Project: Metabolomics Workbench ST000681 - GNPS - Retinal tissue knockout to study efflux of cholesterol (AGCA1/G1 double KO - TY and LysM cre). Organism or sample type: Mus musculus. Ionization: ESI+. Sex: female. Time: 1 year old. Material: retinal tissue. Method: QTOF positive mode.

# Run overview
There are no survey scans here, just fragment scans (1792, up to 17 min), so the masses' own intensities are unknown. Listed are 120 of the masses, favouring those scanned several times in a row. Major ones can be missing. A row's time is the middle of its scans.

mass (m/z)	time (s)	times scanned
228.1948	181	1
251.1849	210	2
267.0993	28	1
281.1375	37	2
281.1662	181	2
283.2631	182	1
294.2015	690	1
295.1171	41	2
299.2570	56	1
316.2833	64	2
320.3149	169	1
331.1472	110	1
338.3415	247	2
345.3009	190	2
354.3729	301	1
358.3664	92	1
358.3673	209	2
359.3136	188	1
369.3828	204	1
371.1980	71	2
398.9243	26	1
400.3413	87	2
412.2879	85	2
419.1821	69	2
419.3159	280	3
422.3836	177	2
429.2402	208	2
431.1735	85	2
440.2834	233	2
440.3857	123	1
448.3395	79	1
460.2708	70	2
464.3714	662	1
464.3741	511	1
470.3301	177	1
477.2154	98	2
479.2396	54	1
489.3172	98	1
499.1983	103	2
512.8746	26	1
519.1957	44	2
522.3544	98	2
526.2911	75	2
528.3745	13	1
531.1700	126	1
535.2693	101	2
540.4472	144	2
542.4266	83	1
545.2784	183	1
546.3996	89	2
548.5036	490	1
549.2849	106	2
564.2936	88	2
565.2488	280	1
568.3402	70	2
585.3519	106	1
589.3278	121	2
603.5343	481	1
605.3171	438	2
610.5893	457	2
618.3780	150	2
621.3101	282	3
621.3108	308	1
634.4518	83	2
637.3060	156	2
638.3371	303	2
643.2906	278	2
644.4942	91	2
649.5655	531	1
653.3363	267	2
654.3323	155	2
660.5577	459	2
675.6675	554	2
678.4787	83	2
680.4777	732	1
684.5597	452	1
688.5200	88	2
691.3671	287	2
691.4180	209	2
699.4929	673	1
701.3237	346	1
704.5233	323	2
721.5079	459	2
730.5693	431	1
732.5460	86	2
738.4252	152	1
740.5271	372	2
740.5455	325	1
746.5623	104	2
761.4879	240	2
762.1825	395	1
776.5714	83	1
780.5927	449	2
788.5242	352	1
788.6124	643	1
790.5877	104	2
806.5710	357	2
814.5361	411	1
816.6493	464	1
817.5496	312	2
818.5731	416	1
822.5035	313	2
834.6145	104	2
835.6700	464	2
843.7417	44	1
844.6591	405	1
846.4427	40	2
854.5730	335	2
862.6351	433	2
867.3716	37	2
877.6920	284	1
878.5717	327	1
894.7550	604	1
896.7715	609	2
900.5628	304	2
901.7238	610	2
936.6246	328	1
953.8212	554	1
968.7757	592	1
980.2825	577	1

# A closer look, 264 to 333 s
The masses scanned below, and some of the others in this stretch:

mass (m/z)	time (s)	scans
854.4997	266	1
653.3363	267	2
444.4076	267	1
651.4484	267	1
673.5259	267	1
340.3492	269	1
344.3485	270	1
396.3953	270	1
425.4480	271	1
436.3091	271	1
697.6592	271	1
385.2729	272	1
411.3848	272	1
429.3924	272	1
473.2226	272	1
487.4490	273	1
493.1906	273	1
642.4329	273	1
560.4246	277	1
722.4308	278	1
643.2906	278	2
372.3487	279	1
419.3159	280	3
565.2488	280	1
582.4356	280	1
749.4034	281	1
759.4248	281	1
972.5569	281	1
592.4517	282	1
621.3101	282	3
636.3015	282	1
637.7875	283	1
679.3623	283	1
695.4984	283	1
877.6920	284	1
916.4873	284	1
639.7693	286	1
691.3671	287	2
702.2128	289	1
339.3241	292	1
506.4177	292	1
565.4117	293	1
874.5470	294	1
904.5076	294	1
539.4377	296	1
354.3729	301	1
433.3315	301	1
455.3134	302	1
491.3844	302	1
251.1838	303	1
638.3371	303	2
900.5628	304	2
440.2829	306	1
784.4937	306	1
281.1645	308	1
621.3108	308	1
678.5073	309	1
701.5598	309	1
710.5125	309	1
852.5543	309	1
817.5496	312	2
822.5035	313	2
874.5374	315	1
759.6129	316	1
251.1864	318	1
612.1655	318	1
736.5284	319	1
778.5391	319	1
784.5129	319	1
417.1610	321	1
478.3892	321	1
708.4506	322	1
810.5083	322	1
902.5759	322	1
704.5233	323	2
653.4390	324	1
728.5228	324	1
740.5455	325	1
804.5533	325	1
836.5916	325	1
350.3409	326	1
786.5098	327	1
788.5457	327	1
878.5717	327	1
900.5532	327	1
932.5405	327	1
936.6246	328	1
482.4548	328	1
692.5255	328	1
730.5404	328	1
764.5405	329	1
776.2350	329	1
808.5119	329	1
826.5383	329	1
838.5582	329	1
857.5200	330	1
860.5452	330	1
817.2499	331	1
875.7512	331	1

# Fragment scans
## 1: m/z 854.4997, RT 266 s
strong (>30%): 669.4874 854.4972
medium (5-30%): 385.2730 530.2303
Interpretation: Probably PS 42:11, C48H72NO10P, as [M+H]+.
Assigned peaks: 530.2303 = C28H37NO7P+; 854.4972 = C48H73NO10P+ (precursor)

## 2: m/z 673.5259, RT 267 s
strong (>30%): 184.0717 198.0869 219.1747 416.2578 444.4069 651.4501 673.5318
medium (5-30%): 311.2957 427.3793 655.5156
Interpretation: [M+H]+ of SM 32:2;O2, C37H73N2O6P (rule-based lipid annotation).
Assigned peaks: 219.1747 = C15H23O+; 311.2957 = C20H39O2+; 416.2578 = C21H39NO5P+; 655.5156 = C37H72N2O5P+ (H2O lost); 673.5318 = C37H74N2O6P+ (precursor)

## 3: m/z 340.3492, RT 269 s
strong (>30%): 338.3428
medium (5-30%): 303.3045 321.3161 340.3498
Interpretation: Composition C22H44NO+; not identified further. The selected precursor is its M+2 isotope peak.

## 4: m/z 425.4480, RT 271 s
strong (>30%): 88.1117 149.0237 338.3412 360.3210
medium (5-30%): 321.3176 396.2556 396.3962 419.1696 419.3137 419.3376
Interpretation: Best ion formula, uncertain: C27H57N2O+. A better scan would help confirm this. Much of the strong signal is not assigned to this ion.

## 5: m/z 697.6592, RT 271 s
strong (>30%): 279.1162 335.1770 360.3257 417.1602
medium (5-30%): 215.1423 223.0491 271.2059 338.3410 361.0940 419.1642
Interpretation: Best ion formula, uncertain: C44H86N2NaO2+. Another ion of the same compound would help confirm this.

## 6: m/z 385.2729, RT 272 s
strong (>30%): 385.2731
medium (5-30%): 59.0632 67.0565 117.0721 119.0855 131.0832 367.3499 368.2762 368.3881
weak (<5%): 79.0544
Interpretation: Low-mass fragments fit 119.0855 C9H11+, 79.0544 C6H7+.

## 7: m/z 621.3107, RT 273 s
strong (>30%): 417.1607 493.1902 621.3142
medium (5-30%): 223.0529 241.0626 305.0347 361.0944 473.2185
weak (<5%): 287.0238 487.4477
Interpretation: Likely formula C33H50O7P2 ([M+H]+, ion C33H51O7P2+). A better scan would help confirm this.
Chance of each structure for C33H50O7P2 [M+H]+: CC(C)(C)c1ccc(OP2OCC3(CO2)COP(=O)(Oc2ccc(C(C)(C)C)cc2C(C)(C)C)OC3)c(C(C)(C)C)c1: 0.26; CC(C)(C)c1ccc(OP2(=O)OCC3(CO2)COP(=O)(c2ccc(C(C)(C)C)cc2C(C)(C)C)OC3)c(C(C)(C)C)c1 (in silico): 0.03; not listed: 0.71
Assigned peaks: 241.0626 = C11H14O4P+; 287.0238 = C11H13O5P2+; 361.0944 = C15H23O6P2+; 417.1607 = C19H31O6P2+; 493.1902 = C25H35O6P2+; 621.3142 = C33H51O7P2+ (precursor)

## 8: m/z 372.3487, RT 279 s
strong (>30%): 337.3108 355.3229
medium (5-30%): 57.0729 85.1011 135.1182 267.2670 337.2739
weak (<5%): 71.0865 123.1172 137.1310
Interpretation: Tentative formulas, best first: C22H46NO3+ 0.93. The first would be C22H45NO3 as [M+H]+. If C22H46NO3+: assigned ions: 355.3229 C22H43O3+, 337.3108 C22H41O2+, 267.2670 C18H35O+, 123.1172 C9H15+, 85.1011 C6H13+, 71.0865 C5H11+. Mass differences fit NH3 to 355.3229, H2O + NH3 to 337.3108.

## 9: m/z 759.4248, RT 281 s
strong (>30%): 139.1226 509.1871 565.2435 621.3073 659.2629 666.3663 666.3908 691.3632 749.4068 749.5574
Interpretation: Mass differences fit C5H8 to 691.3632. Low-mass fragments fit 139.1226 C8H15N2+.

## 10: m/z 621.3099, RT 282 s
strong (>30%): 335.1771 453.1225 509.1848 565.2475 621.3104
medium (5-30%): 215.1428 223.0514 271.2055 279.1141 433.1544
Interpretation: Likely formula C33H50O7P2 ([M+H]+, ion C33H51O7P2+). Likely class: Benzene and substituted derivatives.
Assigned peaks: 215.1428 = C15H19O+; 223.0514 = C11H12O3P+; 271.2055 = C19H27O+; 279.1141 = C15H20O3P+; 335.1771 = C19H28O3P+; 433.1544 = C19H31O7P2+; 453.1225 = C21H27O7P2+; 509.1848 = C25H35O7P2+; 565.2475 = C29H43O7P2+ (C4H8 lost); 621.3104 = C33H51O7P2+ (precursor)

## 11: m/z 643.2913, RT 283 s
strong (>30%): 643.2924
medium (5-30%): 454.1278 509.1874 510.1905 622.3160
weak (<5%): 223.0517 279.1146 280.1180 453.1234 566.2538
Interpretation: Comes out with scan 7, and together they fit one molecule, C33H50O7P2, as [M+H]+ there and [M+Na]+ here. The ion is then C33H50NaO7P2+.
Assigned peaks: 453.1234 = C21H27O7P2+; 509.1874 = C25H35O7P2+; 643.2924 = C33H50NaO7P2+ (precursor)

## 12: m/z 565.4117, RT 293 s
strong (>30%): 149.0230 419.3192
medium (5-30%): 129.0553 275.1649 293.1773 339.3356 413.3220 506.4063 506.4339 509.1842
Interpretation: Low-mass fragments fit 129.0553 C6H9O3+.

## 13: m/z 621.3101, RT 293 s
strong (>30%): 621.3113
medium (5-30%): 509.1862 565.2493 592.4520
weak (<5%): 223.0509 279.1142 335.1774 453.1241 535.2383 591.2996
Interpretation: Likely formula C33H50O7P2 ([M+H]+, ion C33H51O7P2+). A better scan would help confirm this.
Chance of each structure for C33H50O7P2 [M+H]+: CC(C)(C)c1ccc(OP2OCC3(CO2)COP(=O)(Oc2ccc(C(C)(C)C)cc2C(C)(C)C)OC3)c(C(C)(C)C)c1: 0.29; CC(C)(C)c1ccc(OP2(=O)OCC3(CO2)COP(=O)(c2ccc(C(C)(C)C)cc2C(C)(C)C)OC3)c(C(C)(C)C)c1 (in silico): 0.03; not listed: 0.68
Assigned peaks: 279.1142 = C15H20O3P+; 453.1241 = C21H27O7P2+; 509.1862 = C25H35O7P2+; 535.2383 = C28H41O6P2+ (C5H10O lost); 565.2493 = C29H43O7P2+ (C4H8 lost); 591.2996 = C32H49O6P2+ (CH2O lost); 621.3113 = C33H51O7P2+ (precursor)

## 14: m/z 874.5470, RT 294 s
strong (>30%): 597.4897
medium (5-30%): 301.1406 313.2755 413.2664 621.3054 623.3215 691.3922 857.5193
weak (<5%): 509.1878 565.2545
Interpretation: [M+NH4]+ of PI 36:5, C45H77O13P (rule-based lipid annotation). Only the total of carbons and double bonds is known.
Assigned peaks: 301.1406 = C11H26O7P+; 313.2755 = C19H37O3+; 597.4897 = C39H65O4+; 621.3054 = C29H50O12P+; 623.3215 = C29H52O12P+; 857.5193 = C45H78O13P+ (NH3 lost)

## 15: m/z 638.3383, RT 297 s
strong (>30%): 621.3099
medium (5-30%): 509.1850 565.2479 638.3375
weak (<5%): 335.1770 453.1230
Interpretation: Best ion formula, uncertain: C33H54NO7P2+.
Chance of each structure for C33H50O7P2 [M+NH4]+: CC(C)(C)c1ccc(OP2OCC3(CO2)COP(=O)(Oc2ccc(C(C)(C)C)cc2C(C)(C)C)OC3)c(C(C)(C)C)c1: 0.39; not listed: 0.61
Assigned peaks: 453.1230 = C21H27O7P2+; 509.1850 = C25H35O7P2+; 565.2479 = C29H43O7P2+ (C4H11N lost); 621.3099 = C33H51O7P2+ (NH3 lost); 638.3375 = C33H54NO7P2+ (precursor)

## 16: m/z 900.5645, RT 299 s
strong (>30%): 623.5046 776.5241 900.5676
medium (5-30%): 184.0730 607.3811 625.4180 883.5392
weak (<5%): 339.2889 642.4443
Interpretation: Best ion formula, uncertain: C47H83NO13P+. A better scan would help confirm this.
Assigned peaks: 184.0730 = C5H15NO4P+; 339.2889 = C21H39O3+; 900.5676 = C47H83NO13P+ (precursor)

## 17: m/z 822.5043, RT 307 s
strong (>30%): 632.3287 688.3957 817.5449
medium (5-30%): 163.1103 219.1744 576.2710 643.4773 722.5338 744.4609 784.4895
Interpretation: Best ion formula, uncertain: C48H69N3NaO7+. Another ion of the same compound would help confirm this.
Assigned peaks: 219.1744 = C15H23O+; 632.3287 = C34H47N3NaO7+

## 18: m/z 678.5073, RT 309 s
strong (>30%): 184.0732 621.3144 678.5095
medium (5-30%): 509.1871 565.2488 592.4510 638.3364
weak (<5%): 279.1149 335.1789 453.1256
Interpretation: [M+H]+ of PC 28:0, C36H72NO8P (rule-based lipid annotation).
Assigned peaks: 184.0732 = C5H15NO4P+; 592.4510 = C35H63NO4P+; 678.5095 = C36H73NO8P+ (precursor)

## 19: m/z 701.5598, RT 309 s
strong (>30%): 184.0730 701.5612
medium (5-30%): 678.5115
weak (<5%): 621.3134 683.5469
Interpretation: Fragments are those of a sphingomyelin. Mass fits SM 34:2;O2, C39H77N2O6P, as [M+H]+.
Assigned peaks: 184.0730 = C5H15NO4P+; 701.5612 = C39H78N2O6P+ (precursor)

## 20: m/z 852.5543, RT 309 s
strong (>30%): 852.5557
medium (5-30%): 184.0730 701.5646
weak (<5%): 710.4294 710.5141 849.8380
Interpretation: PC 42:11, C50H78NO8P, [M+H]+; phosphatidylcholine by its class-specific fragments.
Assigned peaks: 184.0730 = C5H15NO4P+; 852.5557 = C50H79NO8P+ (precursor)

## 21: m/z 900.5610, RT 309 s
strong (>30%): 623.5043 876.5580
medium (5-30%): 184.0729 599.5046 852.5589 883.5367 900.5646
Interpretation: Best ion formula, uncertain: C47H83NO13P+.
Assigned peaks: 184.0729 = C5H15NO4P+; 599.5046 = C39H67O4+; 883.5367 = C47H80O13P+ (NH3 lost); 900.5646 = C47H83NO13P+ (precursor)

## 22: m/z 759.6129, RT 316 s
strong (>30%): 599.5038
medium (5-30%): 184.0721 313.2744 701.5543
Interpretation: Tentative formulas, best first: C42H83N2O9+ 0.09.

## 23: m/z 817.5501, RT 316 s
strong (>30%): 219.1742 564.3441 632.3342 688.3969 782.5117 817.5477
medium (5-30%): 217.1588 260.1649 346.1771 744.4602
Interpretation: Likely formula C48H69N3O7 ([M+NH4]+, ion C48H73N4O7+).
Chance of each structure for C48H69N3O7 [M+NH4]+: CC(C)(C)c1cc(Cn2c(=O)n(Cc3cc(C(C)(C)C)c(O)c(C(C)(C)C)c3)c(=O)n(C(O)c3cc(C(C)(C)C)c(O)c(C(C)(C)C)c3)c2=O)cc(C(C)(C)C)c1O (in silico): 0.12; CC(C)(C)c1cc(Cn2c(=O)n(Cc3cc(C(C)(C)C)c(O)c(C(C)(C)C)c3)c(=O)n(Cc3cc(C(C)(C)C)c(O)c(C(C)(C)CO)c3)c2=O)cc(C(C)(C)C)c1O (in silico): 0.04; not listed: 0.84
Assigned peaks: 217.1588 = C15H21O+; 219.1742 = C15H23O+; 260.1649 = C16H22NO2+; 346.1771 = C18H24N3O4+; 564.3441 = C33H46N3O5+; 632.3342 = C36H46N3O7+; 688.3969 = C40H54N3O7+; 744.4602 = C44H62N3O7+ (C4H11N lost); 782.5117 = C48H68N3O6+ (H2O + NH3 lost); 817.5477 = C48H73N4O7+ (precursor)

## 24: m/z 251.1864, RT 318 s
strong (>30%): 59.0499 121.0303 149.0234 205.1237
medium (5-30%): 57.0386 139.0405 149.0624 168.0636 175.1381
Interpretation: Best ion formula, uncertain: C12H27O5+. The call may need more than this one scan. Much of the strong signal is not assigned to this ion.

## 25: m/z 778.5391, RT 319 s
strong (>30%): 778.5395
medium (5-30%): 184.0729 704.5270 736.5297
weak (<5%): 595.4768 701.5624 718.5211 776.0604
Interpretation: [M+H]+ of PC 36:6, C44H76NO8P (rule-based lipid annotation).
Assigned peaks: 184.0729 = C5H15NO4P+; 718.5211 = C42H73NO6P+ (C2H4O2 lost); 736.5297 = C42H75NO7P+ (C2H2O lost); 778.5395 = C44H77NO8P+ (precursor)

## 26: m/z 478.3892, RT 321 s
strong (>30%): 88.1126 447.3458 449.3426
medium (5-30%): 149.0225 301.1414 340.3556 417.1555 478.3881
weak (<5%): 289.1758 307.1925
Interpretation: Best ion formula, uncertain: C29H52NO4+.
Assigned peaks: 88.1126 = C5H14N+; 149.0225 = C8H5O3+; 340.3556 = C22H46NO+; 447.3458 = C28H47O4+ (CH5N lost); 478.3881 = C29H52NO4+ (precursor)

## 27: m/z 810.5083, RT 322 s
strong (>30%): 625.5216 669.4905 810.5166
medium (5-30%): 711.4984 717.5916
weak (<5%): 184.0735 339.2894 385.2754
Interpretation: PE 42:11, C47H72NO8P, [M+H]+; phosphatidylethanolamine by its class-specific fragments.
Assigned peaks: 339.2894 = C21H39O3+; 385.2754 = C25H37O3+; 669.4905 = C45H65O4+; 711.4984 = C47H67O5+

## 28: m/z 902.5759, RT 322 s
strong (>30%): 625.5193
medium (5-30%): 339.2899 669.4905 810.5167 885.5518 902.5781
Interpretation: [M+NH4]+ of PI 38:5, C47H81O13P (rule-based lipid annotation).
Assigned peaks: 339.2899 = C21H39O3+; 669.4905 = C38H69O9+; 810.5167 = C40H77NO13P+ (C7H8 lost); 885.5518 = C47H82O13P+ (NH3 lost); 902.5781 = C47H85NO13P+ (precursor)

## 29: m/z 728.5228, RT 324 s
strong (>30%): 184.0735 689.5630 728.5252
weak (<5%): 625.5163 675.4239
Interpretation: PC 32:3, C40H74NO8P, [M+H]+; phosphatidylcholine by its class-specific fragments.
Assigned peaks: 184.0735 = C5H15NO4P+; 728.5252 = C40H75NO8P+ (precursor)

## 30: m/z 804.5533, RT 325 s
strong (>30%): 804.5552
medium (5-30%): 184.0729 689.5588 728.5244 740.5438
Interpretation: [M+H]+ of PC 38:7, C46H78NO8P (rule-based lipid annotation).
Assigned peaks: 184.0729 = C5H15NO4P+; 728.5244 = C40H75NO8P+ (C6H4 lost); 804.5552 = C46H79NO8P+ (precursor)

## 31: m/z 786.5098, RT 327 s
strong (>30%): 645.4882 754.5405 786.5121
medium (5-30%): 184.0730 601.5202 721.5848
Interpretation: Level 4: C45H73NO8P+.
Assigned peaks: 184.0730 = C5H15NO4P+; 601.5202 = C39H69O4+; 645.4882 = C43H65O4+; 786.5121 = C45H73NO8P+ (precursor)

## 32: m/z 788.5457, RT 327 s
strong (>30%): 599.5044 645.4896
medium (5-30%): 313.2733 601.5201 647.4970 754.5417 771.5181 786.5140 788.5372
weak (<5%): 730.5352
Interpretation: Composition C42H79NO10P+; not identified further.
Assigned peaks: 313.2733 = C19H37O3+; 599.5044 = C39H67O4+; 601.5201 = C39H69O4+; 771.5181 = C42H76O10P+ (NH3 lost); 788.5372 = C42H79NO10P+ (precursor)

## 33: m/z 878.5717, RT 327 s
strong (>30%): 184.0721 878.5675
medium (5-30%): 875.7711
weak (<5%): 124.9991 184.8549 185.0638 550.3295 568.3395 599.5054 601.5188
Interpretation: Lipid: PC 44:12 (C52H80NO8P, [M+H]+).
Assigned peaks: 124.9991 = C2H6O4P+; 550.3295 = C30H49NO6P+; 599.5054 = C39H67O4+; 601.5188 = C39H69O4+; 878.5675 = C52H81NO8P+ (precursor)

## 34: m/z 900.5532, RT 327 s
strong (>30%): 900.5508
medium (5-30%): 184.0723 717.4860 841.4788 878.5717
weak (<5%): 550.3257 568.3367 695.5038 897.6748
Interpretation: Appears at about the same time as scan 33, and together they fit one molecule, C52H80NO8P, as [M+H]+ there and [M+Na]+ here. That would make the ion C52H80NNaO8P+.
Assigned peaks: 841.4788 = C49H71NaO8P+ (C3H9N lost); 900.5508 = C52H80NNaO8P+ (precursor)

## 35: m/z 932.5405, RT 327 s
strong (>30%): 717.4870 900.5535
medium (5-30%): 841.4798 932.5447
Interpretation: Best ion formula, uncertain: C52H80NNaO10P+. Another ion of the same compound would help confirm this.

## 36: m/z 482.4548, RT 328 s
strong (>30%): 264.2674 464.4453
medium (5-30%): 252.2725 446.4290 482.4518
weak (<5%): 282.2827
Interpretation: A weak lead: Cer 30:1;O2, C30H59NO3, [M+H]+.
Assigned peaks: 264.2674 = C18H34N+; 464.4453 = C30H58NO2+ (H2O lost); 482.4518 = C30H60NO3+ (precursor)

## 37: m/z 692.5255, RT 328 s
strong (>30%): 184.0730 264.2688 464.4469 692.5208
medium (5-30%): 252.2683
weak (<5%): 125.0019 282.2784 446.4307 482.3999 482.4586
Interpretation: Level 3: PC 29:0 | C37H74NO8P | [M+H]+.
Assigned peaks: 184.0730 = C5H15NO4P+; 252.2683 = C17H34N+; 264.2688 = C18H34N+; 282.2784 = C18H36NO+; 464.4469 = C30H58NO2+; 482.4586 = C30H60NO3+; 692.5208 = C37H75NO8P+ (precursor)

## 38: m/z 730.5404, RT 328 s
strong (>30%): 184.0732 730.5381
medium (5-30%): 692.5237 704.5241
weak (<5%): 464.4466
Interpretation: [M+H]+ of PC 32:2, C40H76NO8P (rule-based lipid annotation).
Assigned peaks: 184.0732 = C5H15NO4P+; 692.5237 = C37H75NO8P+ (C3H2 lost); 704.5241 = C38H75NO8P+ (C2H2 lost); 730.5381 = C40H77NO8P+ (precursor)

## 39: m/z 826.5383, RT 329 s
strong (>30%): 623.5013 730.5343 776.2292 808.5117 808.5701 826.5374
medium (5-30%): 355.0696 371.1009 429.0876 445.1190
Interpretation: Elutes with scan 30, and the two masses fit one molecule, C46H78NO8P, as [M+H]+ there and [M+Na]+ here. That would make the ion C46H78NNaO8P+.

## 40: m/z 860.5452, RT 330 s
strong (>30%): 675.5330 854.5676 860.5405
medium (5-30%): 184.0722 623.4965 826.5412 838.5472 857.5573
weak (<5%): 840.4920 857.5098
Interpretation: phosphatidylserine; PS 42:8; C48H78NO10P; [M+H]+.

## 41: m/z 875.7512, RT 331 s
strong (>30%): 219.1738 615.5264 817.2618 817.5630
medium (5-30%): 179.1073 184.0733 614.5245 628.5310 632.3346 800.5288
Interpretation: Best ion formula, uncertain: C58H99O5+. Much of the strong signal is not assigned to this ion.

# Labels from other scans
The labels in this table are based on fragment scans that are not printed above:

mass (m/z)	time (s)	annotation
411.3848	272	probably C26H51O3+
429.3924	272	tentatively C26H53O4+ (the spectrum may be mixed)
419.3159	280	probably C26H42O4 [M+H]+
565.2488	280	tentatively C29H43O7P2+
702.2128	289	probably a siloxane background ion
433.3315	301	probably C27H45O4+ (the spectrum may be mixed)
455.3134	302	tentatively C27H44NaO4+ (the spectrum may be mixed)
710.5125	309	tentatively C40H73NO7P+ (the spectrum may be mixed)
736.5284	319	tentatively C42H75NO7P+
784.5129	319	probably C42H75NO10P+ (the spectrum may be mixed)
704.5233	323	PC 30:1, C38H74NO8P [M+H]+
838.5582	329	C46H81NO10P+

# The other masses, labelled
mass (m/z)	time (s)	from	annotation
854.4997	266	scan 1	likely PS 42:11, C48H72NO10P [M+H]+
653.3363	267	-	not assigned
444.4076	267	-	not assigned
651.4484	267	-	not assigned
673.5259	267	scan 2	SM 32:2;O2, C37H73N2O6P [M+H]+
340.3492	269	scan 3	perhaps an isotope peak of C22H44NO+
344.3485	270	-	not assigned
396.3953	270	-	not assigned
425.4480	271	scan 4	tentatively C27H57N2O+ (the spectrum may be mixed)
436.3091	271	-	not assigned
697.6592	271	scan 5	tentatively C44H86N2NaO2+
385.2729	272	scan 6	not assigned
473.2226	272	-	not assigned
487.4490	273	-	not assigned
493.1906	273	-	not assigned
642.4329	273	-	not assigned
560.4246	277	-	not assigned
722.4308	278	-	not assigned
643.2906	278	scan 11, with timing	probably [M+Na]+ of the molecule that gives 621.3101 (C33H50O7P2)
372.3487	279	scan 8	not assigned
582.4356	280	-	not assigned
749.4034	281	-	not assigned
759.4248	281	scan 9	not assigned
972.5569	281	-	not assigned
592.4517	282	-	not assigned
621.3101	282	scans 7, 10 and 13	probably C33H50O7P2 [M+H]+
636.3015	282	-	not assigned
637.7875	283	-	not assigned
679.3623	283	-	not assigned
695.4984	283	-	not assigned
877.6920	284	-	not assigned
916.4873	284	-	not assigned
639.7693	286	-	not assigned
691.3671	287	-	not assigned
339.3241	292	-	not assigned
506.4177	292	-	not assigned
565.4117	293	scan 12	not assigned
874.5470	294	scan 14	PI 36:5, C45H77O13P [M+NH4]+
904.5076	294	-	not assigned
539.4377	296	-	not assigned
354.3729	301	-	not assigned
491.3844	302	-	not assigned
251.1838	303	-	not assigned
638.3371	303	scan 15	tentatively C33H54NO7P2+
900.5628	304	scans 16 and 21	tentatively C47H83NO13P+
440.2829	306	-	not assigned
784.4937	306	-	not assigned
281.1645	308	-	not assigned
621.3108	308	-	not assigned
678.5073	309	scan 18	PC 28:0, C36H72NO8P [M+H]+
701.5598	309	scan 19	SM 34:2;O2, C39H77N2O6P [M+H]+
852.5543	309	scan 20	PC 42:11, C50H78NO8P [M+H]+
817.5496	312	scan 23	probably C48H69N3O7 [M+NH4]+
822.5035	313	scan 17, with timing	probably [M+Na]+ of the molecule that gives 817.5496 (C48H69N3O7)
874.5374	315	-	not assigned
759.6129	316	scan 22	not assigned
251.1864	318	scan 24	tentatively C12H27O5+ (the spectrum may be mixed)
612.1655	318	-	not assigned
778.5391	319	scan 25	PC 36:6, C44H76NO8P [M+H]+
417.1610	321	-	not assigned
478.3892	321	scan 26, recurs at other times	tentatively C29H52NO4+ (perhaps background, or a peak's tail)
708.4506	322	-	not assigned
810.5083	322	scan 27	PE 42:11, C47H72NO8P [M+H]+
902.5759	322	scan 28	PI 38:5, C47H81O13P [M+NH4]+
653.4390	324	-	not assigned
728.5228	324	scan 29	PC 32:3, C40H74NO8P [M+H]+
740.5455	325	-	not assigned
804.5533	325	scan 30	PC 38:7, C46H78NO8P [M+H]+
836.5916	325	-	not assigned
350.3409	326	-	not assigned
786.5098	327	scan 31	C45H73NO8P+
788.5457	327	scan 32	C42H79NO10P+
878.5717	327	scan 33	PC 44:12, C52H80NO8P [M+H]+
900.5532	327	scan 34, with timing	probably [M+Na]+ of the molecule that gives 878.5717 (PC 44:12)
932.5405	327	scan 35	tentatively C52H80NNaO10P+
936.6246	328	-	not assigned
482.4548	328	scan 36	tentatively Cer 30:1;O2, C30H59NO3 [M+H]+
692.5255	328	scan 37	PC 29:0, C37H74NO8P [M+H]+
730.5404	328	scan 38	PC 32:2, C40H76NO8P [M+H]+
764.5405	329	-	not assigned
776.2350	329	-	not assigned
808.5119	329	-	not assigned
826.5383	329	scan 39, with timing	probably [M+Na]+ of the molecule that gives 804.5533 (PC 38:7)
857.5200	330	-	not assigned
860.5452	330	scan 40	PS 42:8, C48H78NO10P [M+H]+
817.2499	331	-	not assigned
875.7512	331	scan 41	tentatively C58H99O5+ (the spectrum may be mixed)

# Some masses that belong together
- At 282 s, 2 masses probably come from one molecule, C33H50O7P2: 621.3101 [M+H]+ and 643.2906 [M+Na]+.
- At 312 s, 2 masses probably come from one molecule, C48H69N3O7: 817.5496 [M+NH4]+ and 822.5035 [M+Na]+.
- At 325 s, 2 masses probably come from one molecule, PC 38:7 (C46H78NO8P): 804.5533 [M+H]+ and 826.5383 [M+Na]+.
- At 327 s, 2 masses probably come from one molecule, PC 44:12 (C52H80NO8P): 878.5717 [M+H]+ and 900.5532 [M+Na]+.